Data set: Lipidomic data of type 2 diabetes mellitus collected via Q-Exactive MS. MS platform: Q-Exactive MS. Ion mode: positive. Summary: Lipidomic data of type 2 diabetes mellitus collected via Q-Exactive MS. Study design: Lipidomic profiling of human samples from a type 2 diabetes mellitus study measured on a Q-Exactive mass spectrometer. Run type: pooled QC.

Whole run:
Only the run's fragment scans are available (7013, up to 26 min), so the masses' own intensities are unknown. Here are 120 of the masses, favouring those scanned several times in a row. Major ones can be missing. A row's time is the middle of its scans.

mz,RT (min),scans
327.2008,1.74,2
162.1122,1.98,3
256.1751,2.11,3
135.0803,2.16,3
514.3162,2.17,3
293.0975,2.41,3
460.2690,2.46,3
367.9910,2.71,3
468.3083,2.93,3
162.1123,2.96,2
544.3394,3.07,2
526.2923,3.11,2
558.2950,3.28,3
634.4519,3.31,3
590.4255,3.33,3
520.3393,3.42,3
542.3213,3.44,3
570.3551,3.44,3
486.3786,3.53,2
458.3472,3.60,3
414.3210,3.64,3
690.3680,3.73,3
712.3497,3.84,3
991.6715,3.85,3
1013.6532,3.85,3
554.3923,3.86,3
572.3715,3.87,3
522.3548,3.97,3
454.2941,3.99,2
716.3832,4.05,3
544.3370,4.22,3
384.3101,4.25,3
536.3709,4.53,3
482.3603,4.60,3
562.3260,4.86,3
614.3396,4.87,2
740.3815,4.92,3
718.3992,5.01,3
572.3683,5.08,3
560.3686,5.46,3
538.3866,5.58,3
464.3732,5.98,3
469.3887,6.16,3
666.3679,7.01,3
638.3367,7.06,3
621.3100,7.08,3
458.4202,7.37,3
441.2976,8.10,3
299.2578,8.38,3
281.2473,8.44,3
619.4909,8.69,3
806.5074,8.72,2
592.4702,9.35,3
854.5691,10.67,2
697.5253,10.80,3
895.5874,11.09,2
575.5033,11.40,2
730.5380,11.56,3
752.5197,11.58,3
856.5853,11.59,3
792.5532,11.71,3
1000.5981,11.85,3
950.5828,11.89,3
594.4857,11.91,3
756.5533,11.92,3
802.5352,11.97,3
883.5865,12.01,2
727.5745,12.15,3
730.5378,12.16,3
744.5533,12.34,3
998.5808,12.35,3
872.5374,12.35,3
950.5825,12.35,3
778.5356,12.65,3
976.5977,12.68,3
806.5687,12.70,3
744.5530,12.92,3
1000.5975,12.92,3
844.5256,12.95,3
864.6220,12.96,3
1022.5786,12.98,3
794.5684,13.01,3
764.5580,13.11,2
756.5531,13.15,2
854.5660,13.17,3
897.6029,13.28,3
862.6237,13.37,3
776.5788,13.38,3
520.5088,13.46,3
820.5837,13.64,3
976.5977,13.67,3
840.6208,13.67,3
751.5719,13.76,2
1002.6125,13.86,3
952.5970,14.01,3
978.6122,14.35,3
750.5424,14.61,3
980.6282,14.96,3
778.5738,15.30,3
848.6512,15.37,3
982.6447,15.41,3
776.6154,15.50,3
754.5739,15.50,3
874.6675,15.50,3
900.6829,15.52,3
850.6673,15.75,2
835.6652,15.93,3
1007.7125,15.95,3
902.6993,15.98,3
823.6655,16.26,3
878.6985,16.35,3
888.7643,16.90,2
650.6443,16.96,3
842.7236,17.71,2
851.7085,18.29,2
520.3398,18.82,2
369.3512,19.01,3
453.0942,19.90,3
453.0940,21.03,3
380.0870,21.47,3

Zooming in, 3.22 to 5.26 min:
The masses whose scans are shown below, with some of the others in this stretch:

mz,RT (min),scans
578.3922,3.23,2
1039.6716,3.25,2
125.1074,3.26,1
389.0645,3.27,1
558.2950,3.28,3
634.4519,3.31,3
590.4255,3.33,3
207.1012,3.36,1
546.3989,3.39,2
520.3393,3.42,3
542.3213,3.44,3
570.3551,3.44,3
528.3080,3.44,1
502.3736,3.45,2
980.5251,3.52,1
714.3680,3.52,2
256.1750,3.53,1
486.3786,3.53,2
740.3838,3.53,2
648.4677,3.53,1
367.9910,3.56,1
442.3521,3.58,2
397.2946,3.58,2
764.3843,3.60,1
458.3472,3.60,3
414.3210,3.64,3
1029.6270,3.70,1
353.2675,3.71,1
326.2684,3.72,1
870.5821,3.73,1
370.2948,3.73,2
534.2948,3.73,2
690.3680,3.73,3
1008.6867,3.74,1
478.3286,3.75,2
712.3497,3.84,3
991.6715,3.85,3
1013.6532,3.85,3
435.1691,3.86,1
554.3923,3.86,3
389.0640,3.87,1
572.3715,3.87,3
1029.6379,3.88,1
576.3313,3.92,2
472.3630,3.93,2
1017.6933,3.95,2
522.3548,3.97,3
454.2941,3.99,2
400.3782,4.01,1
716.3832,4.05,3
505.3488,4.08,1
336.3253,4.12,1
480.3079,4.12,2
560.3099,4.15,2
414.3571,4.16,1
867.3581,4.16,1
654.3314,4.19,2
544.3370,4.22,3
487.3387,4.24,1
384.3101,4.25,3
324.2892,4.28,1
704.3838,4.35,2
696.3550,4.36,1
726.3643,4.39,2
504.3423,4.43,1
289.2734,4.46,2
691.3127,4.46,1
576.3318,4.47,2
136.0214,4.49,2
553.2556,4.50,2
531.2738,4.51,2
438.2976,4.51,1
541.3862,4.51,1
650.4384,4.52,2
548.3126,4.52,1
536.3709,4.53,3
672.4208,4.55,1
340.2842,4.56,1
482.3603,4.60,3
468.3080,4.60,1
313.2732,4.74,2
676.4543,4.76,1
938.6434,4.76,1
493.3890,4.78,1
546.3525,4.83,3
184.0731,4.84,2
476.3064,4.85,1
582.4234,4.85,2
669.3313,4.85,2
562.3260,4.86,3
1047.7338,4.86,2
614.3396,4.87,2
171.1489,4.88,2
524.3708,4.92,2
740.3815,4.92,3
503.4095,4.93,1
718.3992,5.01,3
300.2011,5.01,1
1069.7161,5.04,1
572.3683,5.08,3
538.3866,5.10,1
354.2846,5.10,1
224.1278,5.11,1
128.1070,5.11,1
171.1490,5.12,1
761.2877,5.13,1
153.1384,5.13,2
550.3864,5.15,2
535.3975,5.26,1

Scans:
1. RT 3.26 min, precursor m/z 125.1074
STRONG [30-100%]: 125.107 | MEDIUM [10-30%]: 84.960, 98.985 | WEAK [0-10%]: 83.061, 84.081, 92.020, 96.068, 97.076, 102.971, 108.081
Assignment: Tentative composition C7H13N2+.

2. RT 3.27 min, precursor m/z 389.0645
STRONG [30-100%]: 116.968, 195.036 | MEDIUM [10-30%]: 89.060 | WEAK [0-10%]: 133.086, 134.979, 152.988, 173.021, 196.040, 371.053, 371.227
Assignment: Possibly a dimer of the ion at 195.036. Fragments with one fitting formula: 133.086 C6H13O3+, 89.060 C4H9O2+.

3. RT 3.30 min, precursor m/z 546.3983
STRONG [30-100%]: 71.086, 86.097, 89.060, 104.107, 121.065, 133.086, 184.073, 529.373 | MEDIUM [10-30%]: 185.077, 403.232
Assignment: Precursor loses NH3 to 529.373. Fragments with one fitting formula: 133.086 C6H13O3+, 121.065 C8H9O+, 104.107 C5H14NO+, 89.060 C4H9O2+, 86.097 C5H12N+, 71.086 C5H11+. Often a marker: 133.086 (polyethylene glycol unit), 104.107 (choline), 89.060 (polyethylene glycol unit); isomers are possible.

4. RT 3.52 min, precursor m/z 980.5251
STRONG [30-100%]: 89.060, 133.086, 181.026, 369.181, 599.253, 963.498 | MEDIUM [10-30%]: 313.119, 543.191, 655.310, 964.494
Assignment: Fragments with one fitting formula: 133.086 C6H13O3+, 89.060 C4H9O2+. Often a marker: 133.086 (polyethylene glycol unit), 89.060 (polyethylene glycol unit); isomers are possible.

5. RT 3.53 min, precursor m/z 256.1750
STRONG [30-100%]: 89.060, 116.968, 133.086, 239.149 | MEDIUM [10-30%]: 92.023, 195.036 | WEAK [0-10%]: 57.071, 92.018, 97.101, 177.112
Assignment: [M+NH4]+ of C10H22O6, probably pentaethylene glycol, OCCOCCOCCOCCOCCO.

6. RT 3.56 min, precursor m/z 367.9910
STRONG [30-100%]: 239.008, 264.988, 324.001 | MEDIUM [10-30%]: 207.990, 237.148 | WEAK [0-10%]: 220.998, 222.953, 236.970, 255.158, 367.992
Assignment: Likely iron adduct ion: FeC9H14NO11+. Confidence 0.81.

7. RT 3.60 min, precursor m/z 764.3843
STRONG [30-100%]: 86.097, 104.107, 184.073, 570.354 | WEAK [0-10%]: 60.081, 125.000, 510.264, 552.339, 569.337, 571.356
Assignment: Fragments with one fitting formula: 104.107 C5H14NO+, 86.097 C5H12N+, 60.081 C3H10N+. Often a marker: 104.107 (choline); isomers are possible.

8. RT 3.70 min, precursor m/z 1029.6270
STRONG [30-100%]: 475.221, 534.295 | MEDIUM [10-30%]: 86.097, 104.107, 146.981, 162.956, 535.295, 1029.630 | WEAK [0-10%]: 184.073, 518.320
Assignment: Tentative composition C48H100KN2O14P2+. Another ion of the same compound would help confirm this.

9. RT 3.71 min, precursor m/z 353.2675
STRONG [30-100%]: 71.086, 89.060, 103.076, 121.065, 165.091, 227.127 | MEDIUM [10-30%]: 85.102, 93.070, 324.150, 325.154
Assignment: Ion C21H37O4+, likely [M+H]+ of C21H36O4; structure open. Confidence 0.88.
Chance of each structure for C21H36O4 [M+H]+: 2-[2-(2-nonoxyethoxy)ethoxy]ethoxybenzene, CCCCCCCCCOCCOCCOCCOc1ccccc1 (0.26); 2-[2-[2-(4-nonylphenoxy)ethoxy]ethoxy]ethanol, CCCCCCCCCc1ccc(OCCOCCOCCO)cc1 (0.07); something else (0.67)
Peak formulas, by exact mass: 71.086: C5H11+; 85.102: C6H13+; 93.070: C7H9+; 103.076: C5H11O2+; 121.065: C8H9O+; 165.091: C10H13O2+

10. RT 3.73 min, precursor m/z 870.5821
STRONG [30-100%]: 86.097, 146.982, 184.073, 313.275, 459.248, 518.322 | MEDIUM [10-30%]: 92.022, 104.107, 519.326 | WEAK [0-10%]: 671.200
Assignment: Fragments with one fitting formula: 104.107 C5H14NO+, 86.097 C5H12N+.

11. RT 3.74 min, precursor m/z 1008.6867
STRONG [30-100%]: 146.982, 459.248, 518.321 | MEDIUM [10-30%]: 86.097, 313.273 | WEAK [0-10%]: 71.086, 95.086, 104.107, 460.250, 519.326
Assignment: Fragments with one fitting formula: 104.107 C5H14NO+, 86.097 C5H12N+. Often a marker: 86.097 (leucine or isoleucine immonium); isomers are possible.

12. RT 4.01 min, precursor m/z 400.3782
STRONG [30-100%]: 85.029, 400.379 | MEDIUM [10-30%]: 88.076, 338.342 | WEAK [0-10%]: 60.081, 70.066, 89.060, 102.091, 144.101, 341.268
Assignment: Tentative composition C24H50NO3+. Confidence 0.67.
Chance of each structure for C24H49NO3 [M+H]+: CCCCCCCCCCCCCCCCCOC(CC(=O)[O-])C[N+](C)(C)C (in silico) (0.17); something else (0.83)
Peak formulas, by exact mass: 60.081: C3H10N+; 85.029: C4H5O2+; 88.076: C4H10NO+; 102.091: C5H12NO+; 338.342: C22H44NO+ (C2H6O2 lost); 400.379: C24H50NO3+ (precursor)

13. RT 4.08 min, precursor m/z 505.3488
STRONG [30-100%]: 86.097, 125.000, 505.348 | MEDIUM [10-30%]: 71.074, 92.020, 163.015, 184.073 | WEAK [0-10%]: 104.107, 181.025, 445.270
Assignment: Fragments with one fitting formula: 104.107 C5H14NO+, 86.097 C5H12N+.

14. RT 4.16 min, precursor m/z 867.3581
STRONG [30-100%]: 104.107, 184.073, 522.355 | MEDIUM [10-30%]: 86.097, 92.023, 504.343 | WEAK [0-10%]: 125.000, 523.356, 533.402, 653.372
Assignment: Fragments with one fitting formula: 104.107 C5H14NO+, 86.097 C5H12N+. Often a marker: 104.107 (choline); isomers are possible.

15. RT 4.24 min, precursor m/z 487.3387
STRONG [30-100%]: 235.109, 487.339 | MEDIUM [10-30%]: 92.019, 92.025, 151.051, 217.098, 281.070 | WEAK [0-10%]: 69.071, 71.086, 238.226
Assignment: Composition C28H48NaO5+; not identified further. Another ion of the same compound would help confirm this.

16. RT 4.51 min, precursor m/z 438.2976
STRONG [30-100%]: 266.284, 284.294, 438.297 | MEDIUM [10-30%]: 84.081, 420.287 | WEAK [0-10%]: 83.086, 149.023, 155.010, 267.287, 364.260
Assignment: Composition C21H45NO6P+; not identified further.

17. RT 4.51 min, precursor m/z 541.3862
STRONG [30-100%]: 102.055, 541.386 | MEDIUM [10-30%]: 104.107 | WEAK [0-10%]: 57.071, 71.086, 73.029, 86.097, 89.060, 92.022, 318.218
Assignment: Fragments with one fitting formula: 104.107 C5H14NO+, 102.055 C4H8NO2+, 89.060 C4H9O2+, 86.097 C5H12N+, 73.029 C3H5O2+, 71.086 C5H11+, 57.071 C4H9+. Often a marker: 104.107 (choline), 89.060 (polyethylene glycol unit); isomers are possible.

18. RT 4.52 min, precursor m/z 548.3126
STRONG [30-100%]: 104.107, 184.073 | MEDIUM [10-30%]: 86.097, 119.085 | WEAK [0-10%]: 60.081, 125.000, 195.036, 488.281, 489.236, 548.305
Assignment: Fragments with one fitting formula: 119.085 C9H11+, 104.107 C5H14NO+, 86.097 C5H12N+. Often a marker: 104.107 (choline); isomers are possible.

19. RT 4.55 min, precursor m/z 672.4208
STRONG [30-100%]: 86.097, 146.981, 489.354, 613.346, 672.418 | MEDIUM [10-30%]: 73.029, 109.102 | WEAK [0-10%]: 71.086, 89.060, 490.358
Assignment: Fragments with one fitting formula: 109.102 C8H13+, 86.097 C5H12N+, 73.029 C3H5O2+.

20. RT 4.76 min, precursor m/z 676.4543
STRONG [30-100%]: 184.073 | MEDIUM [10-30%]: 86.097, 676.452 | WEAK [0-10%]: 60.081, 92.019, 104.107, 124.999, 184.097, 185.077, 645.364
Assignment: Tentative composition C35H67NO9P+.
Peak formulas, by exact mass: 60.081: C3H10N+; 86.097: C5H12N+; 124.999: C2H6O4P+; 184.073: C5H15NO4P+; 676.452: C35H67NO9P+ (precursor)

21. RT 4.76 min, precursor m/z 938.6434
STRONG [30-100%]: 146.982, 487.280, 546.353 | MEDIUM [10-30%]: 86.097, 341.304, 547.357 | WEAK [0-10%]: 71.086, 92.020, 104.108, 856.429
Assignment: Fragments with one fitting formula: 104.108 C5H14NO+, 86.097 C5H12N+. Often a marker: 86.097 (leucine or isoleucine immonium); isomers are possible.

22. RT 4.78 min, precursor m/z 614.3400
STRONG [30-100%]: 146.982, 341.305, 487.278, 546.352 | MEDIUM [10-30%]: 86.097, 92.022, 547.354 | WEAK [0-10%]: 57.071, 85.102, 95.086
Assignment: Fragments with one fitting formula: 95.086 C7H11+, 86.097 C5H12N+, 85.102 C6H13+. Often a marker: 86.097 (leucine or isoleucine immonium); isomers are possible.

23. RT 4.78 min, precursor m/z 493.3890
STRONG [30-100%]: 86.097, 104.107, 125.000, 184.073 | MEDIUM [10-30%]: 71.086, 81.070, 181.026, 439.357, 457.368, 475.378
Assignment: Precursor loses 2 H2O to 457.368. Fragments with one fitting formula: 104.107 C5H14NO+, 86.097 C5H12N+, 81.070 C6H9+, 71.086 C5H11+. Often a marker: 104.107 (choline); isomers are possible.

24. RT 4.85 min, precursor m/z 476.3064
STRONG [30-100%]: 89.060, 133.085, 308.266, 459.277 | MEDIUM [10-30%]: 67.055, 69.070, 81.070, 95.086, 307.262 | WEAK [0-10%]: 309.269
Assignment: [M+NH4]+ of C20H42O11, probably decaethylene glycol, OCCOCCOCCOCCOCCOCCOCCOCCOCCOCCO. Confidence 0.74.
Chance of each structure for C20H42O11 [M+NH4]+: decaethylene glycol, OCCOCCOCCOCCOCCOCCOCCOCCOCCOCCO (0.74); something else (0.26)
Peak formulas, by exact mass: 67.055: C5H7+; 69.070: C5H9+; 81.070: C6H9+; 89.060: C4H9O2+ (piece *CCOCCO); 95.086: C7H11+; 133.085: C6H13O3+ (piece *CCOCCOCCO)

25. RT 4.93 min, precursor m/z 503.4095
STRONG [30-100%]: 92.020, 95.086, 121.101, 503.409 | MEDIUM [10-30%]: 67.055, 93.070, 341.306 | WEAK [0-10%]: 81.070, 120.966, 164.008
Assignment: Fragments with one fitting formula: 95.086 C7H11+, 93.070 C7H9+, 81.070 C6H9+, 67.055 C5H7+.

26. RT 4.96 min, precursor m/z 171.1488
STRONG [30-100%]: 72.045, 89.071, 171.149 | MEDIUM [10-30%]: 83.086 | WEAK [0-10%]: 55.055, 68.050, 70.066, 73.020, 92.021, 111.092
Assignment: Ion C9H19N2O+, likely [M+H]+ of C9H18N2O; structure open. Confidence 0.92.
Chance of each structure for C9H18N2O [M+H]+: 3-Cyclohexyl-1,1-dimethylurea, CN(C)C(=O)NC1CCCCC1 (0.28); something else (0.72)
Peak formulas, by exact mass: 55.055: C4H7+; 72.045: C3H6NO+ (C6H13N lost); 83.086: C6H11+ (C3H8N2O lost); 89.071: C3H9N2O+ (C6H10 lost); 111.092: C6H11N2+ (C3H8O lost); 171.149: C9H19N2O+ (precursor)

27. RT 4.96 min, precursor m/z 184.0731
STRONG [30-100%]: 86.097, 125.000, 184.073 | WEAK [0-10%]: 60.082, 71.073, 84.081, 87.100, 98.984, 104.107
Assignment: Composition C5H15NO4P+; not identified further. Confidence 1.00.
Peak formulas, by exact mass: 60.082: C3H10N+; 86.097: C5H12N+ (H3PO4 lost); 98.984: H4O4P+ (C5H11N lost); 125.000: C2H6O4P+ (C3H9N lost); 184.073: C5H15NO4P+ (precursor)

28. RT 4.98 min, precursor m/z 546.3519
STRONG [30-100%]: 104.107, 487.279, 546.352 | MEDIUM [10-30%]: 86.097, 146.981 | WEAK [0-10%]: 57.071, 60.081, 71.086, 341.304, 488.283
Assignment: Composition C26H54NNaO7P+; not identified further. Confidence 1.00. Likely class: Glycerophospholipids.
Peak formulas, by exact mass: 86.097: C5H12N+; 104.107: C5H14NO+; 146.981: C2H5NaO4P+; 546.352: C26H54NNaO7P+ (precursor)

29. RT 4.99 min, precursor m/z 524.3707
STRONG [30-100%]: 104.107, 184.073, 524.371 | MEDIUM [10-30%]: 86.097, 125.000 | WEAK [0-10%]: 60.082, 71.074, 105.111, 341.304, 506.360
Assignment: Lipid: LPC 18:0 (C26H54NO7P, [M+H]+). Branching and the place of the chain on the backbone are not determined.
Peak formulas, by exact mass: 60.082: C3H10N+; 86.097: C5H12N+; 104.107: C5H14NO+; 125.000: C2H6O4P+; 184.073: C5H15NO4P+; 524.371: C26H55NO7P+ (precursor)

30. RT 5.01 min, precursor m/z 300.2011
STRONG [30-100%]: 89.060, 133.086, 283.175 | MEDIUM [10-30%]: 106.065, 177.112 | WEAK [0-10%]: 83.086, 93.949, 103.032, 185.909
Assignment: Best structure, with high confidence: Hexaethylene glycol, OCCOCCOCCOCCOCCOCCO (C12H26O7, [M+NH4]+). Confidence 0.93. Likely class: Organooxygen compounds.
Chance of each structure for C12H26O7 [M+NH4]+: Hexaethylene glycol, OCCOCCOCCOCCOCCOCCO (0.93); something else (0.07)
Peak formulas, by exact mass: 89.060: C4H9O2+ (piece *CCOCCO); 133.086: C6H13O3+ (piece *CCOCCOCCO)

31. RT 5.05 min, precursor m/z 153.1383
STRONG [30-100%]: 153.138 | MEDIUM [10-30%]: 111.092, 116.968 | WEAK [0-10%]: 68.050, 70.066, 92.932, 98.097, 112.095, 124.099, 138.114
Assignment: Composition C9H17N2+; not identified further. Confidence 0.99.
Peak formulas, by exact mass: 68.050: C4H6N+ (C5H11N lost); 70.066: C4H8N+ (C5H9N lost); 98.097: C6H12N+ (C3H5N lost); 111.092: C6H11N2+ (C3H6 lost); 153.138: C9H17N2+ (precursor)

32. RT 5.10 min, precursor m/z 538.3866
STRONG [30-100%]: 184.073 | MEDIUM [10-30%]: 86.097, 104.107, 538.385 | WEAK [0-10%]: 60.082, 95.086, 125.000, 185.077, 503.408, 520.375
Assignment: [M+H]+ of LPC 19:0, C27H56NO7P (rule-based lipid annotation).
Peak formulas, by exact mass: 86.097: C5H12N+; 104.107: C5H14NO+; 125.000: C2H6O4P+; 184.073: C5H15NO4P+; 538.385: C27H57NO7P+ (precursor)

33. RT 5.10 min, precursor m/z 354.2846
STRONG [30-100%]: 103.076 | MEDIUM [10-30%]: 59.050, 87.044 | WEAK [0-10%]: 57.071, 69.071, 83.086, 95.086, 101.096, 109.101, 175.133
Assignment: Ion C17H40NO6+, likely [M+NH4]+ of C17H36O6; structure open. Confidence 0.94. Likely class: Organooxygen compounds.
Chance of each structure for C17H36O6 [M+NH4]+: CCCCOCCOCCOCOCCOCCOCCCC (0.42); something else (0.58)
Peak formulas, by exact mass: 57.071: C4H9+; 59.050: C3H7O+; 69.071: C5H9+; 83.086: C6H11+; 87.044: C4H7O2+; 101.096: C6H13O+; 103.076: C5H11O2+; 109.101: C8H13+; 175.133: C9H19O3+

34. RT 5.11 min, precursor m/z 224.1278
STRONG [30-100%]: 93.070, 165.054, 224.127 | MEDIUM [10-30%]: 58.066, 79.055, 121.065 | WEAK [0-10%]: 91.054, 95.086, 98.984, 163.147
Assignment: Composition C12H18NO3+; not identified further. Confidence 1.00.
Chance of each structure for C12H18NO3 [M]+: tyrosine betaine, C[N+](C)(C)C(Cc1ccc(O)cc1)C(=O)O (0.10); C[N+](C)(C)CC(OC(=O)O)c1ccccc1 (in silico) (0.05); something else (0.85)
Peak formulas, by exact mass: 58.066: C3H8N+; 79.055: C6H7+; 91.054: C7H7+; 93.070: C7H9+; 95.086: C7H11+; 121.065: C8H9O+; 165.054: C9H9O3+ (C3H9N lost); 224.127: C12H18NO3+ (precursor)

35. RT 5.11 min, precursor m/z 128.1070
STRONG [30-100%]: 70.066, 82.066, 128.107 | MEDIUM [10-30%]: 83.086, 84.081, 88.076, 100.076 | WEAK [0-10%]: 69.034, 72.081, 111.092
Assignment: Composition C7H14NO+; not identified further. Confidence 0.99.
Peak formulas, by exact mass: 69.034: C4H5O+ (C3H9N lost); 70.066: C4H8N+ (C3H6O lost); 72.081: C4H10N+ (C3H4O lost); 82.066: C5H8N+ (C2H6O lost); 83.086: C6H11+ (CH3NO lost); 84.081: C5H10N+ (C2H4O lost); 88.076: C4H10NO+ (C3H4 lost); 100.076: C5H10NO+ (C2H4 lost); 128.107: C7H14NO+ (precursor)

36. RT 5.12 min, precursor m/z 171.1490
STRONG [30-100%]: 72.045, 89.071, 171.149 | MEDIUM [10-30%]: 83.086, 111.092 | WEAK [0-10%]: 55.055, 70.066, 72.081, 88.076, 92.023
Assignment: Ion C9H19N2O+, likely [M+H]+ of C9H18N2O; structure open. Confidence 0.92.
Chance of each structure for C9H18N2O [M+H]+: 3-Cyclohexyl-1,1-dimethylurea, CN(C)C(=O)NC1CCCCC1 (0.28); something else (0.72)
Peak formulas, by exact mass: 55.055: C4H7+; 70.066: C4H8N+; 72.045: C3H6NO+ (C6H13N lost); 83.086: C6H11+ (C3H8N2O lost); 89.071: C3H9N2O+ (C6H10 lost); 111.092: C6H11N2+ (C3H8O lost); 171.149: C9H19N2O+ (precursor)

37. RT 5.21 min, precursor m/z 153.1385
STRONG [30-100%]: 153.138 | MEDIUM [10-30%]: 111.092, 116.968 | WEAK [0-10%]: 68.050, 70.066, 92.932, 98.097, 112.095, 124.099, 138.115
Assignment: Composition C9H17N2+; not identified further. Confidence 0.99.
Peak formulas, by exact mass: 68.050: C4H6N+ (C5H11N lost); 70.066: C4H8N+ (C5H9N lost); 98.097: C6H12N+ (C3H5N lost); 111.092: C6H11N2+ (C3H6 lost); 153.138: C9H17N2+ (precursor)

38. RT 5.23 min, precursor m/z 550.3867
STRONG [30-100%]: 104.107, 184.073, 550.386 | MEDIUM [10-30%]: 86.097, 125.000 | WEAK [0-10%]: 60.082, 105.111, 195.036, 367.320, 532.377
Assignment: Lipid: LPC 20:1 (C28H56NO7P, [M+H]+).
Peak formulas, by exact mass: 60.082: C3H10N+; 86.097: C5H12N+; 104.107: C5H14NO+; 125.000: C2H6O4P+; 184.073: C5H15NO4P+; 532.377: C28H55NO6P+ (H2O lost); 550.386: C28H57NO7P+ (precursor)

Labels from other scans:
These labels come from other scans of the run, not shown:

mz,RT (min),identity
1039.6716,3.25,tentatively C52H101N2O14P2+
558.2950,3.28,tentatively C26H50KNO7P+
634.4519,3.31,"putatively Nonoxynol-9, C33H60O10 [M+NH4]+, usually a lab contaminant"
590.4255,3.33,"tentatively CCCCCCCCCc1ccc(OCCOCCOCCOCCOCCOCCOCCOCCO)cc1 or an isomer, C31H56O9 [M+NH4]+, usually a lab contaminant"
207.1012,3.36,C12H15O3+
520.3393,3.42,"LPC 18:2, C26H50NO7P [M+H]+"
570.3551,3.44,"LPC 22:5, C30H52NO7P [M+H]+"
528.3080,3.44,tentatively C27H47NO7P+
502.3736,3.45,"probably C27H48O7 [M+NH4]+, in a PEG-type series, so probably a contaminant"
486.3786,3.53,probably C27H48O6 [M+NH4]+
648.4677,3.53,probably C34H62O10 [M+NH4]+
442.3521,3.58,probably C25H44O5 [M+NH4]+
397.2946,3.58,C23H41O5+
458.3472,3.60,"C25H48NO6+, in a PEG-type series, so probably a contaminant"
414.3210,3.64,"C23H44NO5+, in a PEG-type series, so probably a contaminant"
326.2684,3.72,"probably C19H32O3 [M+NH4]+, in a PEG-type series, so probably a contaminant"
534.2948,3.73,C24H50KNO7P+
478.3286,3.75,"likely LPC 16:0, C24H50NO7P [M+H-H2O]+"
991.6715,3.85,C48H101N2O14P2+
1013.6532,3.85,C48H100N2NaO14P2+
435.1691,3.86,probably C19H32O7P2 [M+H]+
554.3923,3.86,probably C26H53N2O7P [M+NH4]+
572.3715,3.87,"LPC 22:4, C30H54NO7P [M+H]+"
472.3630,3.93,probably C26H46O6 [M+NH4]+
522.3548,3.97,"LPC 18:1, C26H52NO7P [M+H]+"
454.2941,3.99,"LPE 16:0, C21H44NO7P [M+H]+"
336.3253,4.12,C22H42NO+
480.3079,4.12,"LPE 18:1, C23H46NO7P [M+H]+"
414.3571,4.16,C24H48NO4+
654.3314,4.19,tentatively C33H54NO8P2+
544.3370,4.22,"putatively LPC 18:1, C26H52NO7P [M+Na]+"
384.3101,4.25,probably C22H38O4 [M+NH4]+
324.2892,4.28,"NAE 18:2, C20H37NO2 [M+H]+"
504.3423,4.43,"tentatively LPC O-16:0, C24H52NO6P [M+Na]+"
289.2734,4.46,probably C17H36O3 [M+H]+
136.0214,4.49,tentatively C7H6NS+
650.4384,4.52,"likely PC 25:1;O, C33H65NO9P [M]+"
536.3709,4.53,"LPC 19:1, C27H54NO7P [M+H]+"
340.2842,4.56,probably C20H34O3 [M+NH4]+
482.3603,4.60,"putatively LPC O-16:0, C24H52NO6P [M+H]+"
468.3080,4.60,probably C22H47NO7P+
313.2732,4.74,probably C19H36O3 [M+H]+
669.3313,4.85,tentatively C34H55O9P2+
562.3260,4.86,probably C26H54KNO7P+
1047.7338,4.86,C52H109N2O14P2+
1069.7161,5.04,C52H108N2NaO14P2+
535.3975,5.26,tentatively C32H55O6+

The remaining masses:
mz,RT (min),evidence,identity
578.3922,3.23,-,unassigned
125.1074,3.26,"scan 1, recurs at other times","tentatively C7H13N2+ (perhaps background, or a peak's tail)"
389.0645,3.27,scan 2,unassigned
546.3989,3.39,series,"probably an ethoxylated polymer, one of a series 44.026 Da apart in neutral mass"
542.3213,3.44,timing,probably [M+Na]+ of the molecule that gives 520.3393 (LPC 18:2)
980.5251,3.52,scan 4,unassigned
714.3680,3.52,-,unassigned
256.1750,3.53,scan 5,"likely pentaethylene glycol, C10H22O6 [M+NH4]+, usually a lab contaminant"
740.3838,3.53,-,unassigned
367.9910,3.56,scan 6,probably an iron adduct ion
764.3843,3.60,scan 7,unassigned
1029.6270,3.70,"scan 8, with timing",probably [2M+K]+ of the molecule that gives 478.3286 (likely LPC 16:0)
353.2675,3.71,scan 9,probably C21H36O4 [M+H]+
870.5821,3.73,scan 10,unassigned
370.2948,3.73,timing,probably [M+NH4]+ of the molecule that gives 353.2675 (C21H36O4)
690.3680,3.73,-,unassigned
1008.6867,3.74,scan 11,unassigned
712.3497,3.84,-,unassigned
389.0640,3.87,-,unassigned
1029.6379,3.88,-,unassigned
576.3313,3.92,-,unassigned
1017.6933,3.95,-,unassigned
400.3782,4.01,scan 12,tentatively C24H50NO3+
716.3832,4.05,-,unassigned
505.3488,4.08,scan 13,unassigned
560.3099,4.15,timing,probably [M+K]+ of the molecule that gives 544.3370 (putatively LPC 18:1)
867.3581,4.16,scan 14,unassigned
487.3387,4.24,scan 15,probably C28H48NaO5+
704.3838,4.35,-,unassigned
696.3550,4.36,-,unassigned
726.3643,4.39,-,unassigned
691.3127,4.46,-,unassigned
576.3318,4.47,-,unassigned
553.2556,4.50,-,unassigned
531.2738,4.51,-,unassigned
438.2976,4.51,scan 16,probably C21H45NO6P+
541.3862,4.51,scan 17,unassigned
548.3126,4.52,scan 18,unassigned
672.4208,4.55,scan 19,unassigned
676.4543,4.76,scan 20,tentatively C35H67NO9P+
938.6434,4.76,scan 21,unassigned
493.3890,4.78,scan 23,unassigned
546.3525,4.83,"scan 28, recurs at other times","C26H54NNaO7P+ (perhaps background, or a peak's tail)"
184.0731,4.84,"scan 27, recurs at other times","C5H15NO4P+ (perhaps background, or a peak's tail)"
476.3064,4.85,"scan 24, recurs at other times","likely decaethylene glycol, C20H42O11 [M+NH4]+, usually a lab contaminant (perhaps background, or a peak's tail)"
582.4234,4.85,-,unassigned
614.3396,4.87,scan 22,unassigned
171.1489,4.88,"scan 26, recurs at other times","probably C9H18N2O [M+H]+ (perhaps background, or a peak's tail)"
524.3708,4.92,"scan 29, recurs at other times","LPC 18:0, C26H54NO7P [M+H]+ (perhaps background, or a peak's tail)"
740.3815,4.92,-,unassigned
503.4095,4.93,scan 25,unassigned
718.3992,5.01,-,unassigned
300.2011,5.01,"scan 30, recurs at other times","Hexaethylene glycol, C12H26O7 [M+NH4]+, usually a lab contaminant (perhaps background, or a peak's tail)"
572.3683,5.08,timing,probably [M+Na]+ of the molecule that gives 550.3864 (LPC 20:1)
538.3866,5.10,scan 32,"LPC 19:0, C27H56NO7P [M+H]+"
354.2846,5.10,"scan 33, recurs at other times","probably C17H36O6 [M+NH4]+ (perhaps background, or a peak's tail)"
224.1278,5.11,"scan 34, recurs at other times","C12H18NO3+ (perhaps background, or a peak's tail)"
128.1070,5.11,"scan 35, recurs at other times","C7H14NO+ (perhaps background, or a peak's tail)"
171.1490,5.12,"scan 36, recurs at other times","probably C9H18N2O [M+H]+ (perhaps background, or a peak's tail)"
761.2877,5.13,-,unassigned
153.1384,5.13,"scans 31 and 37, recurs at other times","C9H17N2+ (perhaps background, or a peak's tail)"
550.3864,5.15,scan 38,"LPC 20:1, C28H56NO7P [M+H]+"

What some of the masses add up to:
- At 3.42 min, 2 masses probably come from one molecule, LPC 18:2 (C26H50NO7P): 520.3393 [M+H]+ and 542.3213 [M+Na]+.
- At 3.71 min, 2 masses probably come from one molecule, C21H36O4: 353.2675 [M+H]+ and 370.2948 [M+NH4]+.
- At 3.75 min, 2 masses probably come from one molecule, likely LPC 16:0 (C24H50NO7P): 478.3286 [M+H-H2O]+ and 1029.6270 [2M+K]+.
- At 4.22 min, 2 masses probably come from one molecule, putatively LPC 18:1 (C26H52NO7P): 544.3370 [M+Na]+ and 560.3099 [M+K]+.
- At 5.15 min, 2 masses probably come from one molecule, LPC 20:1 (C28H56NO7P): 550.3864 [M+H]+ and 572.3683 [M+Na]+.